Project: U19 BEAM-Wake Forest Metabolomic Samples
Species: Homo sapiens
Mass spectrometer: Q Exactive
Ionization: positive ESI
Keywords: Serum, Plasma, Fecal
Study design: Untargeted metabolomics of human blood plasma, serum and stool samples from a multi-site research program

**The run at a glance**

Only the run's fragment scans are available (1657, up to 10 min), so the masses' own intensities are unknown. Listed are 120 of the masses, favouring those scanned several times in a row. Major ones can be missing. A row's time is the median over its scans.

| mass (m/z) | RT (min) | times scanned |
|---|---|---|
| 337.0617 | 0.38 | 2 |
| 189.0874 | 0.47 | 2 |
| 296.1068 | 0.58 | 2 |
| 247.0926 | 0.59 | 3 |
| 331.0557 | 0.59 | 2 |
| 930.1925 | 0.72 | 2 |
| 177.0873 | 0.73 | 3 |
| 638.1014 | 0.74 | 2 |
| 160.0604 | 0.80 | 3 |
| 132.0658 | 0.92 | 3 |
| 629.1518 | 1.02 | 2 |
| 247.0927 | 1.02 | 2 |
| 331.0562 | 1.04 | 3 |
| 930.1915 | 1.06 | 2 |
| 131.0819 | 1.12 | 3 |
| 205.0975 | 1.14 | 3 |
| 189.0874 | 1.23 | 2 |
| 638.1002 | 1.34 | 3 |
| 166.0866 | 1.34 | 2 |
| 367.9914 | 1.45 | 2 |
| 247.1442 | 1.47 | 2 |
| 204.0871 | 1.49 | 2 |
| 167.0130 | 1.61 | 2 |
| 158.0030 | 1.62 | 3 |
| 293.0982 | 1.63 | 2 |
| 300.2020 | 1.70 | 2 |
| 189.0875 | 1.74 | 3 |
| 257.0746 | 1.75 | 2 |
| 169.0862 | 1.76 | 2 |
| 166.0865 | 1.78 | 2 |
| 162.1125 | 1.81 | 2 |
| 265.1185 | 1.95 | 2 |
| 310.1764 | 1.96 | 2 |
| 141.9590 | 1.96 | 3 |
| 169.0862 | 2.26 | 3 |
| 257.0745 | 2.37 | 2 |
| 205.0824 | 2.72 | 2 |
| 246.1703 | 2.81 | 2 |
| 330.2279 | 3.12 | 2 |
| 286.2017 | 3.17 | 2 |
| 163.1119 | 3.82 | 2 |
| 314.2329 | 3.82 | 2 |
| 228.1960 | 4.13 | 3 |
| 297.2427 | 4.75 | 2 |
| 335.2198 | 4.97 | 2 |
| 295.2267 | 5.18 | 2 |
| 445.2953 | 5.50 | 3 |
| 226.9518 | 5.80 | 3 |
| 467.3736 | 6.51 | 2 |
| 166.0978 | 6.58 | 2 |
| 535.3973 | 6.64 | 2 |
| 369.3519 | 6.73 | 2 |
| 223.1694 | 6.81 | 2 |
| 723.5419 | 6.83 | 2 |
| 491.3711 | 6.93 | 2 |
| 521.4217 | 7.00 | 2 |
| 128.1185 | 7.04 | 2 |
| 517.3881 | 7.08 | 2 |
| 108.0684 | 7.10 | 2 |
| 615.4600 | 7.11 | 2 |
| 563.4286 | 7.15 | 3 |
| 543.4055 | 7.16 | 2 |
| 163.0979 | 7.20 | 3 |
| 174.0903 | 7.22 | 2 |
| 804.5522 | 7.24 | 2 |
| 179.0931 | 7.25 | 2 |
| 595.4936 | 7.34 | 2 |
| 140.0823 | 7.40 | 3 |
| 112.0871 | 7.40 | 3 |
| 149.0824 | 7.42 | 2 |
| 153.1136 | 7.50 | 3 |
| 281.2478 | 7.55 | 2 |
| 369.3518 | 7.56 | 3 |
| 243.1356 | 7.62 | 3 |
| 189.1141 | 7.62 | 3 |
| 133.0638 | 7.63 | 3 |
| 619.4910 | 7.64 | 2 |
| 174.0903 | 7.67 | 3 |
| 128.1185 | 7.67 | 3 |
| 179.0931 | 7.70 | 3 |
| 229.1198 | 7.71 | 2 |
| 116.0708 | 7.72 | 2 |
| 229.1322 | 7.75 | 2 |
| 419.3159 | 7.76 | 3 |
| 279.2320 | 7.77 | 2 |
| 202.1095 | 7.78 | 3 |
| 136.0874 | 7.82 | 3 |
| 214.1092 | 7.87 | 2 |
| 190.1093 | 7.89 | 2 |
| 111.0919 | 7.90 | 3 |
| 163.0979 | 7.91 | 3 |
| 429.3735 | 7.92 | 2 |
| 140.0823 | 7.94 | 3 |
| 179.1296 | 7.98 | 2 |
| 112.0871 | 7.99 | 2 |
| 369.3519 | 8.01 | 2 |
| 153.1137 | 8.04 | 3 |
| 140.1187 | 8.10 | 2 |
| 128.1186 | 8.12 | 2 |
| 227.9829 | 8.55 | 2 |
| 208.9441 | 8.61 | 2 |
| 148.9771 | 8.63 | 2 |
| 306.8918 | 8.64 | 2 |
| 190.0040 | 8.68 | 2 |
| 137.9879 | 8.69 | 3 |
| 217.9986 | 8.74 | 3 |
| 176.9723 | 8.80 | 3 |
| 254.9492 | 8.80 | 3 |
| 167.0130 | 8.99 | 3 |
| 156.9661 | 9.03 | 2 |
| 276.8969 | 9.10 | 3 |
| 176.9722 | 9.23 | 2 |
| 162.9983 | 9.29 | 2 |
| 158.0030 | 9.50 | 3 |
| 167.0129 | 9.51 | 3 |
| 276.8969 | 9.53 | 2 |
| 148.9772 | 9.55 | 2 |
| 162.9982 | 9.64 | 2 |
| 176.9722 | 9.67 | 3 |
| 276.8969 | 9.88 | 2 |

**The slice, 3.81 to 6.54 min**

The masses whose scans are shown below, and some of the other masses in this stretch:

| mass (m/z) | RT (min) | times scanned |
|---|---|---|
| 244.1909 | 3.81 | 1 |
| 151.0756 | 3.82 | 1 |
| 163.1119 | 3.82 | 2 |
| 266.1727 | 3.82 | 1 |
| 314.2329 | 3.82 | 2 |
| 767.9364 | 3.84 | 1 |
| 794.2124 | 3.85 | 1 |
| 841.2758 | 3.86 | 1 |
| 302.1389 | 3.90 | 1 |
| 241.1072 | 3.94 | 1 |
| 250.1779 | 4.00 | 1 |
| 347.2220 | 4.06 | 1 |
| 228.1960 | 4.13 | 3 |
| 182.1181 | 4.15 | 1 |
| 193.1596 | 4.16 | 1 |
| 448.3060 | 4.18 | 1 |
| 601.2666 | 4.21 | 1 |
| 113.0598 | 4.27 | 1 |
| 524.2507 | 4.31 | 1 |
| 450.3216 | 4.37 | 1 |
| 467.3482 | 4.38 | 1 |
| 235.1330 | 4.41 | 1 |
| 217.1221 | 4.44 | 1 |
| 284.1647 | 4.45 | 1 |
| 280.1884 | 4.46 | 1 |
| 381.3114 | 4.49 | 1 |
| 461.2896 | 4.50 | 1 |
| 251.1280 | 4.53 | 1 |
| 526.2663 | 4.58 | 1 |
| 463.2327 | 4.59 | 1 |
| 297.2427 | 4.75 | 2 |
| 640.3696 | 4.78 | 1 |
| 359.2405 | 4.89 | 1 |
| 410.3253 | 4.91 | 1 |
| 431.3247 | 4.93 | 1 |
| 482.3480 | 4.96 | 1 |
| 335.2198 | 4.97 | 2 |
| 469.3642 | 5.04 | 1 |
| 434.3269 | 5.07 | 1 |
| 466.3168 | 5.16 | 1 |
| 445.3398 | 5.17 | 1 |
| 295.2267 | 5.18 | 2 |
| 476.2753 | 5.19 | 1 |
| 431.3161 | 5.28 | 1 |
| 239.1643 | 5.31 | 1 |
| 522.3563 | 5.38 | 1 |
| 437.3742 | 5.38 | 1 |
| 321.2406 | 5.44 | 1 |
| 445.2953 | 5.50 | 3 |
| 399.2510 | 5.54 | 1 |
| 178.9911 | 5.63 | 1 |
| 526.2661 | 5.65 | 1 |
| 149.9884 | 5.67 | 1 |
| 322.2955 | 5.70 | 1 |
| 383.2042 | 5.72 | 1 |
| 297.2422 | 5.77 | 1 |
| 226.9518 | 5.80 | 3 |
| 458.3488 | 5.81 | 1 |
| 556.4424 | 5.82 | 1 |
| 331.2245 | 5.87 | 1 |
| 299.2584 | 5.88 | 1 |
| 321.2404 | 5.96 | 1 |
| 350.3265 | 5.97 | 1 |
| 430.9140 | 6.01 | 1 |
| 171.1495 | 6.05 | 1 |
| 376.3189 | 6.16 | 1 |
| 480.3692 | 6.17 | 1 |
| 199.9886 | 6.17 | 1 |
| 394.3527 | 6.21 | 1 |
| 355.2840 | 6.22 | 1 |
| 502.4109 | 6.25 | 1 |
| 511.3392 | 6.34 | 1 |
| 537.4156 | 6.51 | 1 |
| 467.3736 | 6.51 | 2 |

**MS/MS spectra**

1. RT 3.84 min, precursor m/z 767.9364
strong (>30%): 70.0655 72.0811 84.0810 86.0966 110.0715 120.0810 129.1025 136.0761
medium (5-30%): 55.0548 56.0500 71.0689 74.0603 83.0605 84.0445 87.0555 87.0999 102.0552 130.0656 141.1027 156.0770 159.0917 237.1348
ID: Low-mass fragments fit 159.0917 C10H11N2+, 156.0770 C6H10N3O2+, 141.1027 C7H13N2O+, 136.0761 C8H10NO+, 130.0656 C9H8N+, 129.1025 C6H13N2O+, 120.0810 C8H10N+, 110.0715 C5H8N3+, 102.0552 C4H8NO2+, 87.0555 C3H7N2O+, 86.0966 C5H12N+, 84.0810 C5H10N+, 84.0445 C4H6NO+, 83.0605 C4H7N2+, 74.0603 C3H8NO+, 72.0811 C4H10N+, 70.0655 C4H8N+, 56.0500 C3H6N+, 55.0548 C4H7+. Commonly read as 136.0761 (tyrosine immonium), 120.0810 (phenylalanine immonium), 110.0715 (histidine immonium), though other structures fit.

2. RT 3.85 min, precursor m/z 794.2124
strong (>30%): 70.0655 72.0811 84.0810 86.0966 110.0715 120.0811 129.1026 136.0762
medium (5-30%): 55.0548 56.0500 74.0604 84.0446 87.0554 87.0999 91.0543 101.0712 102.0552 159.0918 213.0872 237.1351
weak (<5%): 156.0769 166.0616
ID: Low-mass fragments fit 159.0918 C10H11N2+, 136.0762 C8H10NO+, 129.1026 C6H13N2O+, 120.0811 C8H10N+, 110.0715 C5H8N3+, 102.0552 C4H8NO2+, 101.0712 C4H9N2O+, 91.0543 C7H7+, 87.0554 C3H7N2O+, 86.0966 C5H12N+, 84.0810 C5H10N+, 84.0446 C4H6NO+, 74.0604 C3H8NO+, 72.0811 C4H10N+, 70.0655 C4H8N+, 56.0500 C3H6N+, 55.0548 C4H7+. Commonly read as 136.0762 (tyrosine immonium), 120.0811 (phenylalanine immonium), 110.0715 (histidine immonium), though other structures fit.

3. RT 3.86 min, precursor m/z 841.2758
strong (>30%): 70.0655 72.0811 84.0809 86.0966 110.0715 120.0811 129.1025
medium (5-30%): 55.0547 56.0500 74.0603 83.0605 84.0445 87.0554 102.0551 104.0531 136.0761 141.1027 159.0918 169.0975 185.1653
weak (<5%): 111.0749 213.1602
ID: Low-mass fragments fit 169.0975 C8H13N2O2+, 159.0918 C10H11N2+, 141.1027 C7H13N2O+, 136.0761 C8H10NO+, 129.1025 C6H13N2O+, 120.0811 C8H10N+, 110.0715 C5H8N3+, 102.0551 C4H8NO2+, 87.0554 C3H7N2O+, 86.0966 C5H12N+, 84.0809 C5H10N+, 84.0445 C4H6NO+, 83.0605 C4H7N2+, 74.0603 C3H8NO+, 72.0811 C4H10N+, 70.0655 C4H8N+, 56.0500 C3H6N+, 55.0547 C4H7+. Commonly read as 136.0761 (tyrosine immonium), 120.0811 (phenylalanine immonium), 110.0715 (histidine immonium), though other structures fit.

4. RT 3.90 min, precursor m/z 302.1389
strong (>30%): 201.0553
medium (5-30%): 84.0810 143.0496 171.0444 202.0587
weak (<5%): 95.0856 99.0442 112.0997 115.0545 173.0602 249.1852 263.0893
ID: C17H20NO4+; most likely C17H19NO4 as [M+H]+. No structure assigned. Estimated probability 0.99. Class: Benzodioxoles.
Peak formulas, by exact mass:
- 84.0810 C5H10N+
- 115.0545 C9H7+
- 143.0496 C10H7O+
- 171.0444 C11H7O2+
- 201.0553 C12H9O3+

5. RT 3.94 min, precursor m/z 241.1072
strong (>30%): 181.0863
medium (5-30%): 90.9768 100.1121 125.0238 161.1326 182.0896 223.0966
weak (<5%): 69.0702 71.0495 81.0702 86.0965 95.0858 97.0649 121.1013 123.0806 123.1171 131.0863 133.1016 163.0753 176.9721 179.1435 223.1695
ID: C12H17O5+; most likely C12H16O5 as [M+H]+. No structure assigned. Estimated probability 0.97.
Chance of each structure for C12H16O5 [M+H]+:
- CMPF, CCCc1oc(CCC(=O)O)c(C(=O)O)c1C (0.26)
- something else (0.74)
Peak formulas, by exact mass:
- 125.0238 C6H5O3+
- 181.0863 C10H13O3+ (loss of C2H4O2)
- 223.0966 C12H15O4+ (loss of H2O)

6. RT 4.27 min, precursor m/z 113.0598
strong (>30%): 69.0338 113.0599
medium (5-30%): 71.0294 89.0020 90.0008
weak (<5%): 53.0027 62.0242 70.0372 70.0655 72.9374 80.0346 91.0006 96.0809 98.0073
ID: Composition C6H9O2+; not identified further. Estimated probability 0.96.
Chance of each structure for C6H10O3 [M+H-H2O]+:
- (Hydroxyethyl)methacrylate, C=C(C)C(=O)OCCO (0.23)
- something else (0.77)
Peak formulas, by exact mass:
- 69.0338 C4H5O+ (loss of C2H4O)
- 113.0599 C6H9O2+ precursor

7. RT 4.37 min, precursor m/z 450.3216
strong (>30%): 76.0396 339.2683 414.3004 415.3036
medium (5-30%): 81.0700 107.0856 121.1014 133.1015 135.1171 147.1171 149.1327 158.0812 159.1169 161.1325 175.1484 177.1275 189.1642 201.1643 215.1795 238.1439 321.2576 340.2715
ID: Putatively Glycoursodeoxycholic acid (C26H43NO5, [M+H]+): CC(CCC(=O)NCC(=O)O)C1CCC2C3C(O)CC4CC(O)CCC4(C)C3CCC12C.
Peak formulas, by exact mass:
- 76.0396 C2H6NO2+
- 81.0700 C6H9+
- 107.0856 C8H11+
- 121.1014 C9H13+
- 133.1015 C10H13+
- 135.1171 C10H15+
- 147.1171 C11H15+
- 149.1327 C11H17+
- 158.0812 C7H12NO3+ (piece *C(C)CCC(=O)NCC(=O)O)
- 159.1169 C12H15+
- 161.1325 C12H17+
- 175.1484 C13H19+
- 177.1275 C12H17O+
- 189.1642 C14H21+
- 201.1643 C15H21+
- 215.1795 C16H23+
- 238.1439 C13H20NO3+
- 321.2576 C24H33+
- 339.2683 C24H35O+
- 414.3004 C26H40NO3+ (loss of 2 H2O)

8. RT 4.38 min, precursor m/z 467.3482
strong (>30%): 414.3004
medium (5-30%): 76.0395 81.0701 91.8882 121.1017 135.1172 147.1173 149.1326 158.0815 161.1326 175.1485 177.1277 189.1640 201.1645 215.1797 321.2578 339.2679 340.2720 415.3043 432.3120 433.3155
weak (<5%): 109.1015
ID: Comes out with scan 7, and the two masses fit one molecule, C26H43NO5, as [M+H]+ there and [M+NH4]+ here. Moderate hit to Glycoursodeoxycholic acid, CC(CCC(=O)NCC(=O)O)C1CCC2C3C(O)CC4CC(O)CCC4(C)C3CCC12C; C26H43NO5 as [M+NH4]+. The formula is firmer than the structure.
Peak formulas, by exact mass:
- 76.0395 C2H6NO2+
- 81.0701 C6H9+
- 109.1015 C8H13+
- 147.1173 C11H15+
- 149.1326 C11H17+
- 158.0815 C7H12NO3+
- 161.1326 C12H17+
- 175.1485 C13H19+
- 177.1277 C12H17O+
- 189.1640 C14H21+
- 201.1645 C15H21+
- 215.1797 C16H23+
- 321.2578 C24H33+
- 339.2679 C24H35O+
- 414.3004 C26H40NO3+ (loss of 2 H2O + NH3)
- 432.3120 C26H42NO4+ (loss of H2O + NH3)

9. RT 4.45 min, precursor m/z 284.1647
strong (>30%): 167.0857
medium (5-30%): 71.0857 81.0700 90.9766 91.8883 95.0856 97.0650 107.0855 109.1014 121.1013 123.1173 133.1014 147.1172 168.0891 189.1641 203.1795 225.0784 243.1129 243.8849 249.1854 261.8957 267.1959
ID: Ion formula probably C18H22NO2+. Estimated probability 0.85.
Peak formulas, by exact mass:
- 71.0857 C5H11+
- 81.0700 C6H9+
- 95.0856 C7H11+
- 97.0650 C6H9O+
- 107.0855 C8H11+
- 109.1014 C8H13+
- 121.1013 C9H13+
- 123.1173 C9H15+
- 133.1014 C10H13+
- 147.1172 C11H15+
- 167.0857 C13H11+

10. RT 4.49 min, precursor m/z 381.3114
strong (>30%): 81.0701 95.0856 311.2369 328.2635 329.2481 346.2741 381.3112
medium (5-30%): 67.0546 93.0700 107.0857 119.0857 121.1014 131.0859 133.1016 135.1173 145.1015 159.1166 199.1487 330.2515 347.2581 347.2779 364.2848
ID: Ion formula probably C22H41N2O3+. The call may need more than this one scan. Estimated probability 0.68.
Peak formulas, by exact mass:
- 67.0546 C5H7+
- 81.0701 C6H9+
- 93.0700 C7H9+
- 95.0856 C7H11+
- 107.0857 C8H11+
- 119.0857 C9H11+
- 121.1014 C9H13+
- 131.0859 C10H11+
- 133.1016 C10H13+
- 135.1173 C10H15+
- 145.1015 C11H13+
- 159.1166 C12H15+
- 199.1487 C15H19+
- 328.2635 C22H34NO+ (loss of 2 H2O + NH3)
- 346.2741 C22H36NO2+ (loss of H2O + NH3)
- 364.2848 C22H38NO3+ (loss of NH3)
- 381.3112 C22H41N2O3+ precursor

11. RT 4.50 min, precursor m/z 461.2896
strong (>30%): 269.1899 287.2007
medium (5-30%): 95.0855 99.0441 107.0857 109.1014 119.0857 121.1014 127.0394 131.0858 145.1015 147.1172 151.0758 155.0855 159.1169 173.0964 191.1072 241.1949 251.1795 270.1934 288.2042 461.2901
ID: Ion formula probably C27H41O6+. Estimated probability 0.69.
Peak formulas, by exact mass:
- 95.0855 C7H11+
- 99.0441 C5H7O2+
- 107.0857 C8H11+
- 109.1014 C8H13+
- 119.0857 C9H11+
- 121.1014 C9H13+
- 127.0394 C6H7O3+
- 131.0858 C10H11+
- 145.1015 C11H13+
- 147.1172 C11H15+
- 151.0758 C9H11O2+
- 155.0855 C12H11+
- 159.1169 C12H15+
- 173.0964 C12H13O+
- 191.1072 C12H15O2+
- 241.1949 C18H25+
- 251.1795 C19H23+
- 269.1899 C19H25O+
- 287.2007 C19H27O2+
- 461.2901 C27H41O6+ precursor

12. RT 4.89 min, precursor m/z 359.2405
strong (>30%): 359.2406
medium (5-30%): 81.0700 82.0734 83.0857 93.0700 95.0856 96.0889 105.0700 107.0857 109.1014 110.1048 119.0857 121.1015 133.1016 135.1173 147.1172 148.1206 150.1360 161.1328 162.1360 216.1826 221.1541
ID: C17H36NaO6+; most likely C17H36O6 as [M+Na]+. No structure assigned. This ion alone may not settle the call. Estimated probability 0.79.
Peak formulas, by exact mass:
- 81.0700 C6H9+
- 83.0857 C6H11+
- 93.0700 C7H9+
- 95.0856 C7H11+
- 105.0700 C8H9+
- 107.0857 C8H11+
- 109.1014 C8H13+
- 119.0857 C9H11+
- 121.1015 C9H13+
- 133.1016 C10H13+
- 135.1173 C10H15+
- 147.1172 C11H15+
- 161.1328 C12H17+
- 221.1541 C14H21O2+
- 359.2406 C17H36NaO6+ precursor

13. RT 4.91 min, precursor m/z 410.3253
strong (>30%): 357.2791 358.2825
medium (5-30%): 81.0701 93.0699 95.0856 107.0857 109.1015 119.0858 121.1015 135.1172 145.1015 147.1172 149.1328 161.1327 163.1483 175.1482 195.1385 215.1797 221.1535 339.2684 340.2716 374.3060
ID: [M+NH4]+ of C24H40O4; probably Deoxycholic acid, CC(CCC(=O)O)C1CCC2C3CCC4CC(O)CCC4(C)C3CC(O)C12C or a near isomer. Estimated probability 0.84.
Chance of each structure for C24H40O4 [M+NH4]+:
- Deoxycholic acid, CC(CCC(=O)O)C1CCC2C3CCC4CC(O)CCC4(C)C3CC(O)C12C (0.41)
- Hyodeoxycholic acid, CC(CCC(=O)O)C1CCC2C3CC(O)C4CC(O)CCC4(C)C3CCC12C (0.08)
- ChenoDeoxyCholic acid, CC(CCC(=O)O)C1CCC2C3C(O)CC4CC(O)CCC4(C)C3CCC12C (0.08)
- CC(CCC(=O)O)C1CCC2C3CCC4CC(O)CCC4(C)C3C(O)CC12C (0.04)
- 11beta,12beta-Dihydroxy-5beta-cholan-24-oic Acid, CC(CCC(=O)O)C1CCC2C3CCC4CCCCC4(C)C3C(O)C(O)C12C (0.04)
- something else (0.35)
Peak formulas, by exact mass:
- 81.0701 C6H9+
- 93.0699 C7H9+
- 95.0856 C7H11+
- 107.0857 C8H11+
- 109.1015 C8H13+
- 119.0858 C9H11+
- 121.1015 C9H13+
- 135.1172 C10H15+
- 145.1015 C11H13+
- 147.1172 C11H15+
- 149.1328 C11H17+
- 161.1327 C12H17+
- 163.1483 C12H19+
- 175.1482 C13H19+
- 195.1385 C12H19O2+
- 215.1797 C16H23+
- 221.1535 C14H21O2+
- 339.2684 C24H35O+
- 357.2791 C24H37O2+ (loss of 2 H2O + NH3)
- 374.3060 C24H40NO2+ (loss of 2 H2O)

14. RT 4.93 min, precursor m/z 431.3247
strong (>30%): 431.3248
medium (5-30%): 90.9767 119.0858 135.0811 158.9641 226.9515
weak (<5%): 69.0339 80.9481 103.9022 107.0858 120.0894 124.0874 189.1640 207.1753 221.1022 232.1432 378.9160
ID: Ion formula probably C24H44N2NaO3+. This ion alone may not settle the call.

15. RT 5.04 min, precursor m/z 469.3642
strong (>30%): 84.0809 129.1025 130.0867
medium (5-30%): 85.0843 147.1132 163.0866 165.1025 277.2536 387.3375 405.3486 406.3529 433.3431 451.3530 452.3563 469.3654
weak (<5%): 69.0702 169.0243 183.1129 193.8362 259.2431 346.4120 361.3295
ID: C26H49N2O5+; most likely C26H48N2O5 as [M+H]+. No structure assigned. Estimated probability 0.95. Class: Carboxylic acids and derivatives.
Peak formulas, by exact mass:
- 84.0809 C5H10N+
- 129.1025 C6H13N2O+
- 130.0867 C6H12NO2+
- 147.1132 C6H15N2O2+
- 163.0866 C9H11N2O+
- 165.1025 C9H13N2O+
- 277.2536 C19H33O+
- 387.3375 C25H43N2O+
- 405.3486 C25H45N2O2+ (loss of CH2O2 + H2O)
- 433.3431 C26H45N2O3+ (loss of 2 H2O)
- 451.3530 C26H47N2O4+ (loss of H2O)
- 469.3654 C26H49N2O5+ precursor

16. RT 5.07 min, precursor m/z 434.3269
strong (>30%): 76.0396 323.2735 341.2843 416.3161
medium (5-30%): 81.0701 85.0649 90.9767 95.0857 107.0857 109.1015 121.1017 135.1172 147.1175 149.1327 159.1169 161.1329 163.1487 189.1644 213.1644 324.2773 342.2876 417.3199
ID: [M+H]+ of C26H43NO4. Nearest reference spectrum Glycolithocholic acid, CC(CCC(=O)NCC(=O)O)C1CCC2C3CCC4CC(O)CCC4(C)C3CCC12C; the fit is partial, so an isomer is as likely.
Peak formulas, by exact mass:
- 76.0396 C2H6NO2+
- 81.0701 C6H9+
- 85.0649 C5H9O+
- 95.0857 C7H11+
- 107.0857 C8H11+
- 109.1015 C8H13+
- 121.1017 C9H13+
- 135.1172 C10H15+
- 147.1175 C11H15+
- 149.1327 C11H17+
- 159.1169 C12H15+
- 161.1329 C12H17+
- 163.1487 C12H19+
- 189.1644 C14H21+
- 213.1644 C16H21+
- 323.2735 C24H35+
- 341.2843 C24H37O+ (loss of C2H7NO3)
- 416.3161 C26H42NO3+ (loss of H2O)

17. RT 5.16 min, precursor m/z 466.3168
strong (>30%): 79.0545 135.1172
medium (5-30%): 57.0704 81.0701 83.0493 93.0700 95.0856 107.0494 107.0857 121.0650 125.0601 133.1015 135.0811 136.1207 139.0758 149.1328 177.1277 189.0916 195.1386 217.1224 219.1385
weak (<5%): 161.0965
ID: Composition C26H44NO6+; not identified further. Estimated probability 0.91.
Peak formulas, by exact mass:
- 57.0704 C4H9+
- 79.0545 C6H7+
- 81.0701 C6H9+
- 83.0493 C5H7O+
- 93.0700 C7H9+
- 95.0856 C7H11+
- 107.0494 C7H7O+
- 107.0857 C8H11+
- 121.0650 C8H9O+
- 125.0601 C7H9O2+
- 133.1015 C10H13+
- 135.0811 C9H11O+
- 135.1172 C10H15+
- 139.0758 C8H11O2+
- 149.1328 C11H17+
- 161.0965 C11H13O+
- 177.1277 C12H17O+
- 189.0916 C12H13O2+
- 195.1386 C12H19O2+
- 217.1224 C14H17O2+
- 219.1385 C14H19O2+

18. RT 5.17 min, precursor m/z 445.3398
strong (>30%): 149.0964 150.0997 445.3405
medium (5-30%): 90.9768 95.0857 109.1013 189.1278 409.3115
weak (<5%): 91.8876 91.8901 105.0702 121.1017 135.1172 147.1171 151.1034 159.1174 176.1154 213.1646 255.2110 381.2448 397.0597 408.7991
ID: Low-mass fragments fit 149.0964 C10H13O+, 109.1013 C8H13+, 95.0857 C7H11+.

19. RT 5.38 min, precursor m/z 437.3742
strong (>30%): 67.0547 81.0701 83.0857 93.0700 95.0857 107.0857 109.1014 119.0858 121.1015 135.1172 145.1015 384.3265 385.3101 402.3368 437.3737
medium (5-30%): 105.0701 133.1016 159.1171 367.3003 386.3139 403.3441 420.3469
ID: C26H49N2O3+ fits the precursor's mass; [M+H]+ of C26H48N2O3. Structure not assigned.
Peak formulas, by exact mass:
- 67.0547 C5H7+
- 81.0701 C6H9+
- 83.0857 C6H11+
- 93.0700 C7H9+
- 95.0857 C7H11+
- 105.0701 C8H9+
- 107.0857 C8H11+
- 109.1014 C8H13+
- 119.0858 C9H11+
- 121.1015 C9H13+
- 133.1016 C10H13+
- 135.1172 C10H15+
- 145.1015 C11H13+
- 159.1171 C12H15+
- 384.3265 C26H42NO+ (loss of 2 H2O + NH3)
- 402.3368 C26H44NO2+ (loss of H2O + NH3)
- 403.3441 C26H45NO2+•
- 420.3469 C26H46NO3+ (loss of NH3)
- 437.3737 C26H49N2O3+ precursor

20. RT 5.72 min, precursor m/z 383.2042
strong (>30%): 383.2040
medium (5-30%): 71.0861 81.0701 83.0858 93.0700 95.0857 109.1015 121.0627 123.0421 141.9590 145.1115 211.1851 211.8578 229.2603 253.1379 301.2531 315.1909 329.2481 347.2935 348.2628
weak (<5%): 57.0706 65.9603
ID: Ion formula probably C18H32NaO7+. The call may need more than this one scan.

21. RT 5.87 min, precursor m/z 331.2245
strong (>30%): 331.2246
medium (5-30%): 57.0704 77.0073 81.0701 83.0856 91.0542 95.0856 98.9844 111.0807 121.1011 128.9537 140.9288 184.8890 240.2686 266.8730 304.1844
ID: Composition C19H32NaO3+; not identified further. This ion alone may not settle the call. Estimated probability 0.98.
Peak formulas, by exact mass:
- 57.0704 C4H9+
- 81.0701 C6H9+
- 83.0856 C6H11+
- 91.0542 C7H7+
- 95.0856 C7H11+
- 111.0807 C7H11O+
- 121.1011 C9H13+
- 331.2246 C19H32NaO3+ precursor

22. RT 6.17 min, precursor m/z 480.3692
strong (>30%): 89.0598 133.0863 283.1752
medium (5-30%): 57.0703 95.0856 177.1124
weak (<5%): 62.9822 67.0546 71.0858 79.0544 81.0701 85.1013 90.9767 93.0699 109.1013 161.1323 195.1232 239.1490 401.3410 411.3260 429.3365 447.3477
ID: Ion formula probably C28H50NO5+. The call may need more than this one scan. Estimated probability 0.52.
Peak formulas, by exact mass:
- 57.0703 C4H9+
- 71.0858 C5H11+
- 81.0701 C6H9+
- 95.0856 C7H11+

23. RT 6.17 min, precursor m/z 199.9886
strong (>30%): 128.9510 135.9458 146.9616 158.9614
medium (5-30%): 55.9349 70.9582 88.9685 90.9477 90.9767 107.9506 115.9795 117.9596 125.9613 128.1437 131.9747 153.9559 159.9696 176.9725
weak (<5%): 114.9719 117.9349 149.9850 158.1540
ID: Likely inorganic or metal-containing ion. Estimated probability 0.80.

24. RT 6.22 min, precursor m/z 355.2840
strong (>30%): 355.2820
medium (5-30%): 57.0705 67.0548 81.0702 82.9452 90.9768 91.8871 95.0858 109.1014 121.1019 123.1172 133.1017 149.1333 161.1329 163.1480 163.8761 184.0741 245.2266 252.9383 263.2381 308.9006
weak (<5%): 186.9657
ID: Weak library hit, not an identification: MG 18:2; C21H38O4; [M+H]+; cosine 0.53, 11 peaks. Formula candidates: C21H39O4+ 0.37. Low-mass fragments fit 163.1480 C12H19+, 133.1017 C10H13+, 123.1172 C9H15+, 109.1014 C8H13+, 95.0858 C7H11+, 81.0702 C6H9+, 67.0548 C5H7+.

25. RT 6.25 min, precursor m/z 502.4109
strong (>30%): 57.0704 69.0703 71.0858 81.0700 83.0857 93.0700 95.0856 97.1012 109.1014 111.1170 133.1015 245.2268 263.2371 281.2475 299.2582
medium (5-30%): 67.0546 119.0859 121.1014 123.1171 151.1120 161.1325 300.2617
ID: C28H56NO6+; most likely C28H52O6 as [M+NH4]+. No structure assigned. Estimated probability 0.97.
Peak formulas, by exact mass:
- 57.0704 C4H9+
- 67.0546 C5H7+
- 69.0703 C5H9+
- 71.0858 C5H11+
- 81.0700 C6H9+
- 83.0857 C6H11+
- 93.0700 C7H9+
- 95.0856 C7H11+
- 97.1012 C7H13+
- 109.1014 C8H13+
- 111.1170 C8H15+
- 119.0859 C9H11+
- 121.1014 C9H13+
- 123.1171 C9H15+
- 133.1015 C10H13+
- 151.1120 C10H15O+
- 161.1325 C12H17+
- 245.2268 C18H29+
- 263.2371 C18H31O+
- 281.2475 C18H33O2+
- 299.2582 C18H35O3+

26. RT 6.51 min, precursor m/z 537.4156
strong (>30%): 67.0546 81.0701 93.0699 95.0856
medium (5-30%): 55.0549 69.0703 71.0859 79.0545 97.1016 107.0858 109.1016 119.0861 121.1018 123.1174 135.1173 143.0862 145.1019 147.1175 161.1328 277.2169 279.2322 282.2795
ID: Ion C32H57O6+; neutral C32H56O6, RDBE 5; structure open.
Peak formulas, by exact mass:
- 55.0549 C4H7+
- 67.0546 C5H7+
- 69.0703 C5H9+
- 71.0859 C5H11+
- 79.0545 C6H7+
- 81.0701 C6H9+
- 93.0699 C7H9+
- 95.0856 C7H11+
- 97.1016 C7H13+
- 107.0858 C8H11+
- 109.1016 C8H13+
- 119.0861 C9H11+
- 121.1018 C9H13+
- 123.1174 C9H15+
- 135.1173 C10H15+
- 143.0862 C11H11+
- 145.1019 C11H13+
- 147.1175 C11H15+
- 161.1328 C12H17+
- 277.2169 C18H29O2+
- 279.2322 C18H31O2+

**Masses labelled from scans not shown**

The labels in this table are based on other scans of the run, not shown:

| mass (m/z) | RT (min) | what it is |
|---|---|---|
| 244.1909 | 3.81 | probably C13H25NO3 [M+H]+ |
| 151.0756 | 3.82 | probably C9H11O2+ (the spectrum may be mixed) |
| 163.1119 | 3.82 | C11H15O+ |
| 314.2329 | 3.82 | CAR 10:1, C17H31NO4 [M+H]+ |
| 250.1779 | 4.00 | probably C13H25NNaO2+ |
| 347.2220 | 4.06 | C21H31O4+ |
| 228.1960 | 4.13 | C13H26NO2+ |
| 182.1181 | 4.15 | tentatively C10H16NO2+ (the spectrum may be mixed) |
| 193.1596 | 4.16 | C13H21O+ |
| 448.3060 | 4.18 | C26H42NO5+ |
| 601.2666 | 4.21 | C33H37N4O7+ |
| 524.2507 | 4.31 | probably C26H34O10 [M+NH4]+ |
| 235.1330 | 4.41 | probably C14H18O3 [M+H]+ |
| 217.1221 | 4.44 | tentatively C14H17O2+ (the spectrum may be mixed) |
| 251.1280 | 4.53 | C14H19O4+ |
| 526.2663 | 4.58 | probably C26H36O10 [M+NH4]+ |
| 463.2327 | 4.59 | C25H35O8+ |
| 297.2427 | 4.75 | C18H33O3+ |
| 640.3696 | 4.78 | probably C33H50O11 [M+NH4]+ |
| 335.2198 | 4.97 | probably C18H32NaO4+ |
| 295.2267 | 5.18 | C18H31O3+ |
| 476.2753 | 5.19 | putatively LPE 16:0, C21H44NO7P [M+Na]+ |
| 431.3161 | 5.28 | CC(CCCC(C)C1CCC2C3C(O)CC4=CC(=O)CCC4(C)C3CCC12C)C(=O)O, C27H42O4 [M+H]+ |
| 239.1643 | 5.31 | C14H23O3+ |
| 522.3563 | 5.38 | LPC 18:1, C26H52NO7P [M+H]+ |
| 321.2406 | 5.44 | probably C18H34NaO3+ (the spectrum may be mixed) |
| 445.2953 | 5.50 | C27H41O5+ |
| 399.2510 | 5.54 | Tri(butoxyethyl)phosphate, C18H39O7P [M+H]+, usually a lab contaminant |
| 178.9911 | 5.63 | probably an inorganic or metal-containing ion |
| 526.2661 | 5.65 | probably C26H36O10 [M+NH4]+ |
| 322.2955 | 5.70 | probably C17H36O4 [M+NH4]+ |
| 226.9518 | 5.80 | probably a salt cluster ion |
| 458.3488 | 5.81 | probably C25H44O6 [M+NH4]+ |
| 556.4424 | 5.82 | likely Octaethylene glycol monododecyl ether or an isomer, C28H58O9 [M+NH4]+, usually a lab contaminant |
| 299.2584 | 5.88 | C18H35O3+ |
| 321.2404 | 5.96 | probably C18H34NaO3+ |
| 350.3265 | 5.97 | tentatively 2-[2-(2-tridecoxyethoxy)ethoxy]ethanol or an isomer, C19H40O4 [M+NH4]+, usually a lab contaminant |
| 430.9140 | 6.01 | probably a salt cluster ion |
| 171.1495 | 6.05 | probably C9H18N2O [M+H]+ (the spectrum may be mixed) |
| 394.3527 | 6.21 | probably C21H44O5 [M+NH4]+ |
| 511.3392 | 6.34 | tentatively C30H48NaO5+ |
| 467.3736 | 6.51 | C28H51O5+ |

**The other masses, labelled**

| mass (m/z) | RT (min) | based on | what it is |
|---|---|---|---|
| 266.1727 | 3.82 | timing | probably [M+Na]+ of the molecule that gives 244.1909 (C13H25NO3) |
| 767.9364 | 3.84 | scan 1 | unknown |
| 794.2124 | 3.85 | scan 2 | unknown |
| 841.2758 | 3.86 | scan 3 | unknown |
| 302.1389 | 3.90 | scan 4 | probably C17H19NO4 [M+H]+ |
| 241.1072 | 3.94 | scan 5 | probably C12H16O5 [M+H]+ |
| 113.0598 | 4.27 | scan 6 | C6H9O2+ |
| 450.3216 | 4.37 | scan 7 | putatively Glycoursodeoxycholic acid, C26H43NO5 [M+H]+ |
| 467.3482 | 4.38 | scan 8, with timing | probably [M+NH4]+ of the molecule that gives 450.3216 (putatively Glycoursodeoxycholic acid) |
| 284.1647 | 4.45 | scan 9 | tentatively C18H22NO2+ |
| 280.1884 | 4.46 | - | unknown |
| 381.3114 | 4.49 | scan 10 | tentatively C22H41N2O3+ |
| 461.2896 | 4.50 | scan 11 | tentatively C27H41O6+ |
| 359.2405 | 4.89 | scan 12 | probably C17H36O6 [M+Na]+ |
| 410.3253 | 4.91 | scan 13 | likely Deoxycholic acid or an isomer, C24H40O4 [M+NH4]+ |
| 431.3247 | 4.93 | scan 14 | tentatively C24H44N2NaO3+ |
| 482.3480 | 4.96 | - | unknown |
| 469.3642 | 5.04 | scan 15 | probably C26H48N2O5 [M+H]+ |
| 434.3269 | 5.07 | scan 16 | tentatively Glycolithocholic acid or an isomer, C26H43NO4 [M+H]+ |
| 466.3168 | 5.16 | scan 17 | C26H44NO6+ |
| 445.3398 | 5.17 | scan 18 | unknown |
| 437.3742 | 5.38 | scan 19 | probably C26H48N2O3 [M+H]+ |
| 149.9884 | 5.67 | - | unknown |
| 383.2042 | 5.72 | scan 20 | tentatively C18H32NaO7+ |
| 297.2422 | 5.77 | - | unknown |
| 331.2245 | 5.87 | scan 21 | probably C19H32NaO3+ |
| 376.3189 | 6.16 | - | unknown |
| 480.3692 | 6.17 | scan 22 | tentatively C28H50NO5+ |
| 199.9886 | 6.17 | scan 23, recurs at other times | probably an inorganic or metal-containing ion (perhaps background, or a peak's tail) |
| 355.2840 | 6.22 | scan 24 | unknown |
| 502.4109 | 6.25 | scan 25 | probably C28H52O6 [M+NH4]+ |
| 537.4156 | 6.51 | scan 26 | C32H57O6+ |

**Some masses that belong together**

- At 3.81 min, 2 masses probably come from one molecule, C13H25NO3: 244.1909 [M+H]+ and 266.1727 [M+Na]+.
- At 4.37 min, 2 masses probably come from one molecule, putatively Glycoursodeoxycholic acid (C26H43NO5): 450.3216 [M+H]+ and 467.3482 [M+NH4]+.